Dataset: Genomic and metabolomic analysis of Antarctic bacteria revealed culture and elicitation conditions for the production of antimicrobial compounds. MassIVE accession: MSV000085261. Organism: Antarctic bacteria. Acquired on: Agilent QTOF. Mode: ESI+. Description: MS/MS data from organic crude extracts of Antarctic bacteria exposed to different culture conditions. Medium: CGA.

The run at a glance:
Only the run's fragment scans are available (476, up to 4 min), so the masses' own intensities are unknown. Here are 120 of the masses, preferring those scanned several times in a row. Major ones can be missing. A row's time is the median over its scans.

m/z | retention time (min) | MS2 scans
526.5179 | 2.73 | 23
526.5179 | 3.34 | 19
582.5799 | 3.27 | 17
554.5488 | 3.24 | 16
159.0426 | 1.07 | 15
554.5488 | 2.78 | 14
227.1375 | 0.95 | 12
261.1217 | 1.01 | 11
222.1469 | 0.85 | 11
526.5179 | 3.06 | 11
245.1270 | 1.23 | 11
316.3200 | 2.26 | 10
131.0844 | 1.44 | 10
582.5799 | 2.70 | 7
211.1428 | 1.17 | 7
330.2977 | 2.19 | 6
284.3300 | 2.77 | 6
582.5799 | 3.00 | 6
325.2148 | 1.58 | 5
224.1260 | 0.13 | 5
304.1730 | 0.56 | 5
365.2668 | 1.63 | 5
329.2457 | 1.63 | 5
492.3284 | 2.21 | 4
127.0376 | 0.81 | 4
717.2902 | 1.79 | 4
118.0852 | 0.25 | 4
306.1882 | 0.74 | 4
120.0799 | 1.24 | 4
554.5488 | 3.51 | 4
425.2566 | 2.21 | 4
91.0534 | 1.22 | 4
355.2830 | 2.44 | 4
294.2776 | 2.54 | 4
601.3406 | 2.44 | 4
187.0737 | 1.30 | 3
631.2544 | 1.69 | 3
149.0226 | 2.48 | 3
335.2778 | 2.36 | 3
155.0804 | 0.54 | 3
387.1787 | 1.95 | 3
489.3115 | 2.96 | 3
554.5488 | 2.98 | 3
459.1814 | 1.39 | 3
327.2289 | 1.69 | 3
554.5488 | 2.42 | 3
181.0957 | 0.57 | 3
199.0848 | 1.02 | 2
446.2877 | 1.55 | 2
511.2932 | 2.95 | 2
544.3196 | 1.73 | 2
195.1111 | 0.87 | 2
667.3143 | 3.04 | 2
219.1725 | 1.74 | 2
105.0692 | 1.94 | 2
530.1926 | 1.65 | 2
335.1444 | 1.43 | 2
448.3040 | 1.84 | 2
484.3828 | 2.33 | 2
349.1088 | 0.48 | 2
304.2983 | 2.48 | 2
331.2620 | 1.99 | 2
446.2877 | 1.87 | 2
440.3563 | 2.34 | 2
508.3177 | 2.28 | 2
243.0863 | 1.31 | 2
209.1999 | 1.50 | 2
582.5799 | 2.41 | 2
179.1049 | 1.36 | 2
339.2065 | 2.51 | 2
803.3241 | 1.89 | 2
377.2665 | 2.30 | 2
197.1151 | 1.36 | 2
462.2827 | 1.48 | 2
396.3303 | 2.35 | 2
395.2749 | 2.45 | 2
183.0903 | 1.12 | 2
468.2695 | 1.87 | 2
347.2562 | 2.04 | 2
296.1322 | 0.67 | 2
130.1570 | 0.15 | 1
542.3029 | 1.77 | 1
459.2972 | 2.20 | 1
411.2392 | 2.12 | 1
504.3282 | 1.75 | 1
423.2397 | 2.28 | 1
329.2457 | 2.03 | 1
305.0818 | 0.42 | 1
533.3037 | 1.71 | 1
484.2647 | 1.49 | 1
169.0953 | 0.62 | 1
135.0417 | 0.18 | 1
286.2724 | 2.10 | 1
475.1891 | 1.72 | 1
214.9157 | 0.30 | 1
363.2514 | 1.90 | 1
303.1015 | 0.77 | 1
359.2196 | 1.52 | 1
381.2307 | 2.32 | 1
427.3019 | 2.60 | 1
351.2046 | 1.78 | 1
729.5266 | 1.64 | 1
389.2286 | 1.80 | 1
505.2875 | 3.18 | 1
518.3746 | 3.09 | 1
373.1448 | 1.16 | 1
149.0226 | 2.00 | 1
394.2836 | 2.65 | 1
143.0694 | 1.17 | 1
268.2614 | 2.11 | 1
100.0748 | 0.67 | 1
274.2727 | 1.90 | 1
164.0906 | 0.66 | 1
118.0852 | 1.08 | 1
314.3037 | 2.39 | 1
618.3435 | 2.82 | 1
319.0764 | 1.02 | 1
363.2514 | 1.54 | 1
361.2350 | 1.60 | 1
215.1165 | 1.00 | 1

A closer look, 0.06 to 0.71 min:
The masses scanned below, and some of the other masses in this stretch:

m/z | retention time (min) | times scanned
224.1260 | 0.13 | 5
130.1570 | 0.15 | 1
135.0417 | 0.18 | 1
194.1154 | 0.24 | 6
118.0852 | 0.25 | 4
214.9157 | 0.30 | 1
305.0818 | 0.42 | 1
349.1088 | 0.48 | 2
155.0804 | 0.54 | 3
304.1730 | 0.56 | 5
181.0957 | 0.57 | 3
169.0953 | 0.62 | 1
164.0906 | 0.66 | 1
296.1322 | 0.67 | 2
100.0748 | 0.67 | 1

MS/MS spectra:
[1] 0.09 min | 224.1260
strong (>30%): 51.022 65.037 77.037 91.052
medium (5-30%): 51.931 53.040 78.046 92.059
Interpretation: Ion formula probably C12H18NO3+. A better scan would help confirm this. Estimated probability 0.86.
Annotated peaks:
- 51.022 C4H3+ (C8H15NO3 lost)
- 53.040 C4H5+ (C8H13NO3 lost)
- 65.037 C5H5+ (C7H13NO3 lost)
- 77.037 C6H5+ (C6H13NO3 lost)
- 91.052 C7H7+ (C5H11NO3 lost)

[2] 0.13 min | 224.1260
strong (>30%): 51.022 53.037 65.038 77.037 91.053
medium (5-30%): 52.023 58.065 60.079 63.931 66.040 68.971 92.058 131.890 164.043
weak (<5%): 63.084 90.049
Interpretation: Ion formula probably C12H18NO3+. A better scan would help confirm this. Estimated probability 0.89.
Annotated peaks:
- 51.022 C4H3+ (C8H15NO3 lost)
- 53.037 C4H5+ (C8H13NO3 lost)
- 58.065 C3H8N+ (C9H10O3 lost)
- 60.079 C3H10N+ (C9H8O3 lost)
- 65.038 C5H5+ (C7H13NO3 lost)
- 77.037 C6H5+ (C6H13NO3 lost)
- 91.053 C7H7+ (C5H11NO3 lost)

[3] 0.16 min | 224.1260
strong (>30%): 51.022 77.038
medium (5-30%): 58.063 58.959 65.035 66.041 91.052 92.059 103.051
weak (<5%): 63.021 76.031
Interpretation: Composition C12H18NO3+; not identified further. A better scan would help confirm this. Estimated probability 0.98.
Annotated peaks:
- 51.022 C4H3+ (C8H15NO3 lost)
- 77.038 C6H5+ (C6H13NO3 lost)
- 91.052 C7H7+ (C5H11NO3 lost)

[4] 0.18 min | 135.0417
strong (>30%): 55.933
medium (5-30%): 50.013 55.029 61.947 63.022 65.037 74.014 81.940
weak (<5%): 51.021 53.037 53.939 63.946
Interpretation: Ion formula probably C8H7O2+. Much of the strong signal is not assigned to this ion.

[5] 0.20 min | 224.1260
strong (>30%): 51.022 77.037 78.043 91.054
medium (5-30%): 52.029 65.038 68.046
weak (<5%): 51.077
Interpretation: Composition C12H18NO3+; not identified further. A better scan would help confirm this. Estimated probability 0.93.
Annotated peaks:
- 51.022 C4H3+ (C8H15NO3 lost)
- 65.038 C5H5+ (C7H13NO3 lost)
- 77.037 C6H5+ (C6H13NO3 lost)
- 91.054 C7H7+ (C5H11NO3 lost)

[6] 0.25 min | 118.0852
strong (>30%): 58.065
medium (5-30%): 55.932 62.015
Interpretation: Composition C5H12NO2+; not identified further. Estimated probability 0.93. Likely class: Carboxylic acids and derivatives.
Annotated peaks:
- 58.065 C3H8N+ (C2H4O2 lost)

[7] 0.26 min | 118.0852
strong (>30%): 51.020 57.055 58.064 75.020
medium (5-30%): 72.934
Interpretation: Composition C5H12NO2+; not identified further. A better scan would help confirm this. Much of the strong signal is not assigned to this ion.

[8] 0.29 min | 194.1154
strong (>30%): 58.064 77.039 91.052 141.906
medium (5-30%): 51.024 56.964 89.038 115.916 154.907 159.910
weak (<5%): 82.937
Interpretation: C11H16NO2+; most likely C11H15NO2 as [M+H]+. No structure assigned. Estimated probability 0.78.
Annotated peaks:
- 51.024 C4H3+ (C7H13NO2 lost)
- 58.064 C3H8N+ (C8H8O2 lost)
- 77.039 C6H5+ (C5H11NO2 lost)
- 89.038 C7H5+ (C4H11NO2 lost)
Possible structures for C11H15NO2 [M+H]+ (probability):
- 3,4-Methylenedioxy-N-methylamphetamine (MDMA), CNC(C)Cc1ccc2c(c1)OCO2, p=15%
- something else, p=85%

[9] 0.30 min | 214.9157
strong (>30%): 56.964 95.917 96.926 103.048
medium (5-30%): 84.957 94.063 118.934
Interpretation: Likely inorganic or metal-containing ion. Estimated probability 0.80.

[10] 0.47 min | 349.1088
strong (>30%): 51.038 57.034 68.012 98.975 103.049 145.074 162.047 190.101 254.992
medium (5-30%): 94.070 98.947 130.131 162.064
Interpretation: Fragments with one fitting formula: 68.012 C3H2NO+, 57.034 C3H5O+.

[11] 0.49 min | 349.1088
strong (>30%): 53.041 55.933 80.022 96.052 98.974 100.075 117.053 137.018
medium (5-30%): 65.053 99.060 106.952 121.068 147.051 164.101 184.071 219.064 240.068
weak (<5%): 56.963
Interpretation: Fragments with one fitting formula: 117.053 C5H9O3+, 80.022 C3H2N3+.

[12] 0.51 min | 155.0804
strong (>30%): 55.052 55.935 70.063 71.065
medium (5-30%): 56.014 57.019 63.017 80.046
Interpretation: C7H11N2O2+; most likely C7H10N2O2 as [M+H]+. No structure assigned. Estimated probability 0.88.
Annotated peaks:
- 55.052 C4H7+ (C3H4N2O2 lost)
- 56.014 C2H2NO+ (C5H9NO lost)
- 70.063 C4H8N+ (C3H3NO2 lost)
Possible structures for C7H10N2O2 [M+H]+ (probability):
- Cyclo-prolylglycine, O=C1NCC(=O)N2CCCC12, p=18%
- something else, p=82%

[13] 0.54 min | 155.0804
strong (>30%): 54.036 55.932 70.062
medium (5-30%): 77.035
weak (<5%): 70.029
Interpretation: Ion formula probably C7H11N2O2+. Much of the strong signal is not assigned to this ion.

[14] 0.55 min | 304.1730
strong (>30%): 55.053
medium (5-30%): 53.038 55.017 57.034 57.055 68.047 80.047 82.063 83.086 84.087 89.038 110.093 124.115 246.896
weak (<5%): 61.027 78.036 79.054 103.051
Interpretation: Candidate ion formulas, none certain: C14H26NO6+, score 0.29. Fragments with one fitting formula: 89.038 C7H5+, 83.086 C6H11+, 57.034 C3H5O+, 55.053 C4H7+, 55.017 C3H3O+.

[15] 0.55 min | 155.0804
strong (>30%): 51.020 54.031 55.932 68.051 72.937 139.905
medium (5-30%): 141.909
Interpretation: Ion formula probably C7H11N2O2+. Much of the strong signal is not assigned to this ion.

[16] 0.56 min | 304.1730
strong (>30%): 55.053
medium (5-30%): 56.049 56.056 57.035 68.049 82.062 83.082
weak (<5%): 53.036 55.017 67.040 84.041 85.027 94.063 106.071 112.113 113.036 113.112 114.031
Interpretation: Fragments with one fitting formula: 56.049 C3H6N+, 55.053 C4H7+.

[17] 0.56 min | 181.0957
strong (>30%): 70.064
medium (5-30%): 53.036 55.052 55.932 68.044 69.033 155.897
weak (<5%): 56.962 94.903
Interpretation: Composition C9H13N2O2+; not identified further. A better scan would help confirm this. Estimated probability 0.97.
Annotated peaks:
- 69.033 C4H5O+ (C5H8N2O lost)
- 70.064 C4H8N+ (C5H5NO2 lost)

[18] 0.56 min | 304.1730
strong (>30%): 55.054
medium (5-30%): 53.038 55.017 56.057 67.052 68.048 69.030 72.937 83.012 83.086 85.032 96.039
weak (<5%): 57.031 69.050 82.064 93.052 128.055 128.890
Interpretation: Fragments with one fitting formula: 83.086 C6H11+, 55.054 C4H7+, 55.017 C3H3O+.

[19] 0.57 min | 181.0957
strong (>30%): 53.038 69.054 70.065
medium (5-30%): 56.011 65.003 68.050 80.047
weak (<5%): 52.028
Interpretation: Ion formula probably C9H13N2O2+. Estimated probability 0.53.
Annotated peaks:
- 53.038 C4H5+ (C5H8N2O2 lost)
- 65.003 C4HO+ (C5H12N2O lost)
- 68.050 C4H6N+ (C5H7NO2 lost)
- 70.065 C4H8N+ (C5H5NO2 lost)

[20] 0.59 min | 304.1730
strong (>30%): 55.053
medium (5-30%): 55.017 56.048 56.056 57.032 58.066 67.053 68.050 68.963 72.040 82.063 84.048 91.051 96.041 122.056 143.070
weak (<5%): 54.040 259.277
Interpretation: Ion formula probably C14H26NO6+. This spectrum alone may not be enough to confirm it. Estimated probability 0.53.
Annotated peaks:
- 55.017 C3H3O+
- 55.053 C4H7+
- 56.048 C3H6N+
- 57.032 C3H5O+
- 58.066 C3H8N+
- 67.053 C5H7+
- 68.050 C4H6N+
- 143.070 C7H11O3+ (C7H15NO3 lost)

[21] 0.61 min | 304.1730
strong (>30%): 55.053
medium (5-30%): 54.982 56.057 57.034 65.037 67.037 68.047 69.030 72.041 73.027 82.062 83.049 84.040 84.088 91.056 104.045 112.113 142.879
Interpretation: Candidate ion formulas, none certain: C14H26NO6+, score 0.29. Fragments with one fitting formula: 112.113 C7H14N+, 73.027 C3H5O2+, 57.034 C3H5O+, 55.053 C4H7+.

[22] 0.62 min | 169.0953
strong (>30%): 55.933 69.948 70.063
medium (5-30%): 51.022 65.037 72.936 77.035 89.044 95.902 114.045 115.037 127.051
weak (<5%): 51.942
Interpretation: C8H13N2O2+; most likely C8H12N2O2 as [M+H]+. No structure assigned. A better scan would help confirm this. Estimated probability 0.90.
Annotated peaks:
- 51.022 C4H3+ (C4H10N2O2 lost)
- 65.037 C5H5+ (C3H8N2O2 lost)
- 70.063 C4H8N+ (C4H5NO2 lost)
- 127.051 C5H7N2O2+ (C3H6 lost)
Possible structures for C8H14N2O3 [M+H-H2O]+ (probability):
- Alanyl-proline, CC(N)C(=O)N1CCCC1C(=O)O, p=17%
- something else, p=83%

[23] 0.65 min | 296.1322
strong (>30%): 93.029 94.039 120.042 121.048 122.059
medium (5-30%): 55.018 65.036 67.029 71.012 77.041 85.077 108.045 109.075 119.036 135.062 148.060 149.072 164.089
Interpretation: [M+H]+ of C12H17N5O4, probably N6,N6-Dimethyladenosine, CN(C)c1ncnc2c1ncn2C1OC(CO)C(O)C1O. Estimated probability 0.74.
Annotated peaks:
- 55.018 C3H3O+
- 67.029 C3H3N2+
- 71.012 C3H3O2+
- 94.039 C4H4N3+
- 108.045 C6H6NO+ (C6H12N4O3 lost)
- 109.075 C6H9N2+ (C6H9N3O4 lost)
- 121.048 C4H9O4+ (C8H9N5 lost)
- 122.059 C7H8NO+ (C5H10N4O3 lost)
- 149.072 C8H9N2O+ (C4H9N3O3 lost)
Possible structures for C12H17N5O4 [M+H]+ (probability):
- N6,N6-Dimethyladenosine, CN(C)c1ncnc2c1ncn2C1OC(CO)C(O)C1O, p=74%
- something else, p=26%

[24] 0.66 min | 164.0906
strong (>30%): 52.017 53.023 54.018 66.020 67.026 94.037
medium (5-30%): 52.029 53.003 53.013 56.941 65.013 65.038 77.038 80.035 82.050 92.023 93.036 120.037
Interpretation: C7H10N5+; most likely C7H9N5 as [M+H]+. No structure assigned. A better scan would help confirm this. Estimated probability 0.83.
Annotated peaks:
- 52.017 C3H2N+ (C4H8N4 lost)
- 53.013 C2HN2+ (C5H9N3 lost)
- 65.013 C3HN2+ (C4H9N3 lost)
- 92.023 C4H2N3+ (C3H8N2 lost)
Possible structures for C7H9N5 [M+H]+ (probability):
- 6-dimethylaminopurine, CN(C)c1ncnc2nc[nH]c12, p=37%
- N,N-dimethylpurin-4-amine, CN(C)C12N=CN=CC1=NC=N2, p=4%
- something else, p=59%

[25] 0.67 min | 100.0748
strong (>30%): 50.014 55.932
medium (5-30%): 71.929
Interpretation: Composition C5H10NO+; not identified further. Much of the strong signal is not assigned to this ion.

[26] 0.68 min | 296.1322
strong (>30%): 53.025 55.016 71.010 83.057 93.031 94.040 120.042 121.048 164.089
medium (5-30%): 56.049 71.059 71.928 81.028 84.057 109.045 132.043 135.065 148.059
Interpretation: Tentatively N6,N6-Dimethyladenosine, CN(C)c1ncnc2c1ncn2C1OC(CO)C(O)C1O (C12H17N5O4, [M+H]+). Estimated probability 0.58.
Annotated peaks:
- 56.049 C3H6N+
- 71.059 C3H7N2+
- 94.040 C4H4N3+
- 132.043 C8H6NO+ (C4H12N4O3 lost)
Possible structures for C12H17N5O4 [M+H]+ (probability):
- N6,N6-Dimethyladenosine, CN(C)c1ncnc2c1ncn2C1OC(CO)C(O)C1O, p=58%
- something else, p=42%

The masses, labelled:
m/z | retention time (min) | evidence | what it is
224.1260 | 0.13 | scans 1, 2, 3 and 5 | tentatively C12H18NO3+
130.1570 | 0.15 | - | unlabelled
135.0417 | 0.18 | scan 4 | tentatively C8H7O2+ (the spectrum may be mixed)
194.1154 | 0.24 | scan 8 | probably C11H15NO2 [M+H]+
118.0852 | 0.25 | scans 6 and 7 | C5H12NO2+
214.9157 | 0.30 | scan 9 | probably an inorganic or metal-containing ion
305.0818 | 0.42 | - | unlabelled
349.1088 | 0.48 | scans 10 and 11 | unlabelled
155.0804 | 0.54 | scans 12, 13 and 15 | probably C7H10N2O2 [M+H]+
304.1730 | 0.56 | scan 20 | tentatively C14H26NO6+
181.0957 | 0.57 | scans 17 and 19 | probably C9H13N2O2+
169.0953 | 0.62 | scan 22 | probably C8H12N2O2 [M+H]+
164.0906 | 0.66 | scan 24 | probably C7H9N5 [M+H]+
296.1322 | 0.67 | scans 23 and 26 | likely N6,N6-Dimethyladenosine, C12H17N5O4 [M+H]+
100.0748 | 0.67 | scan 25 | probably C5H10NO+ (the spectrum may be mixed)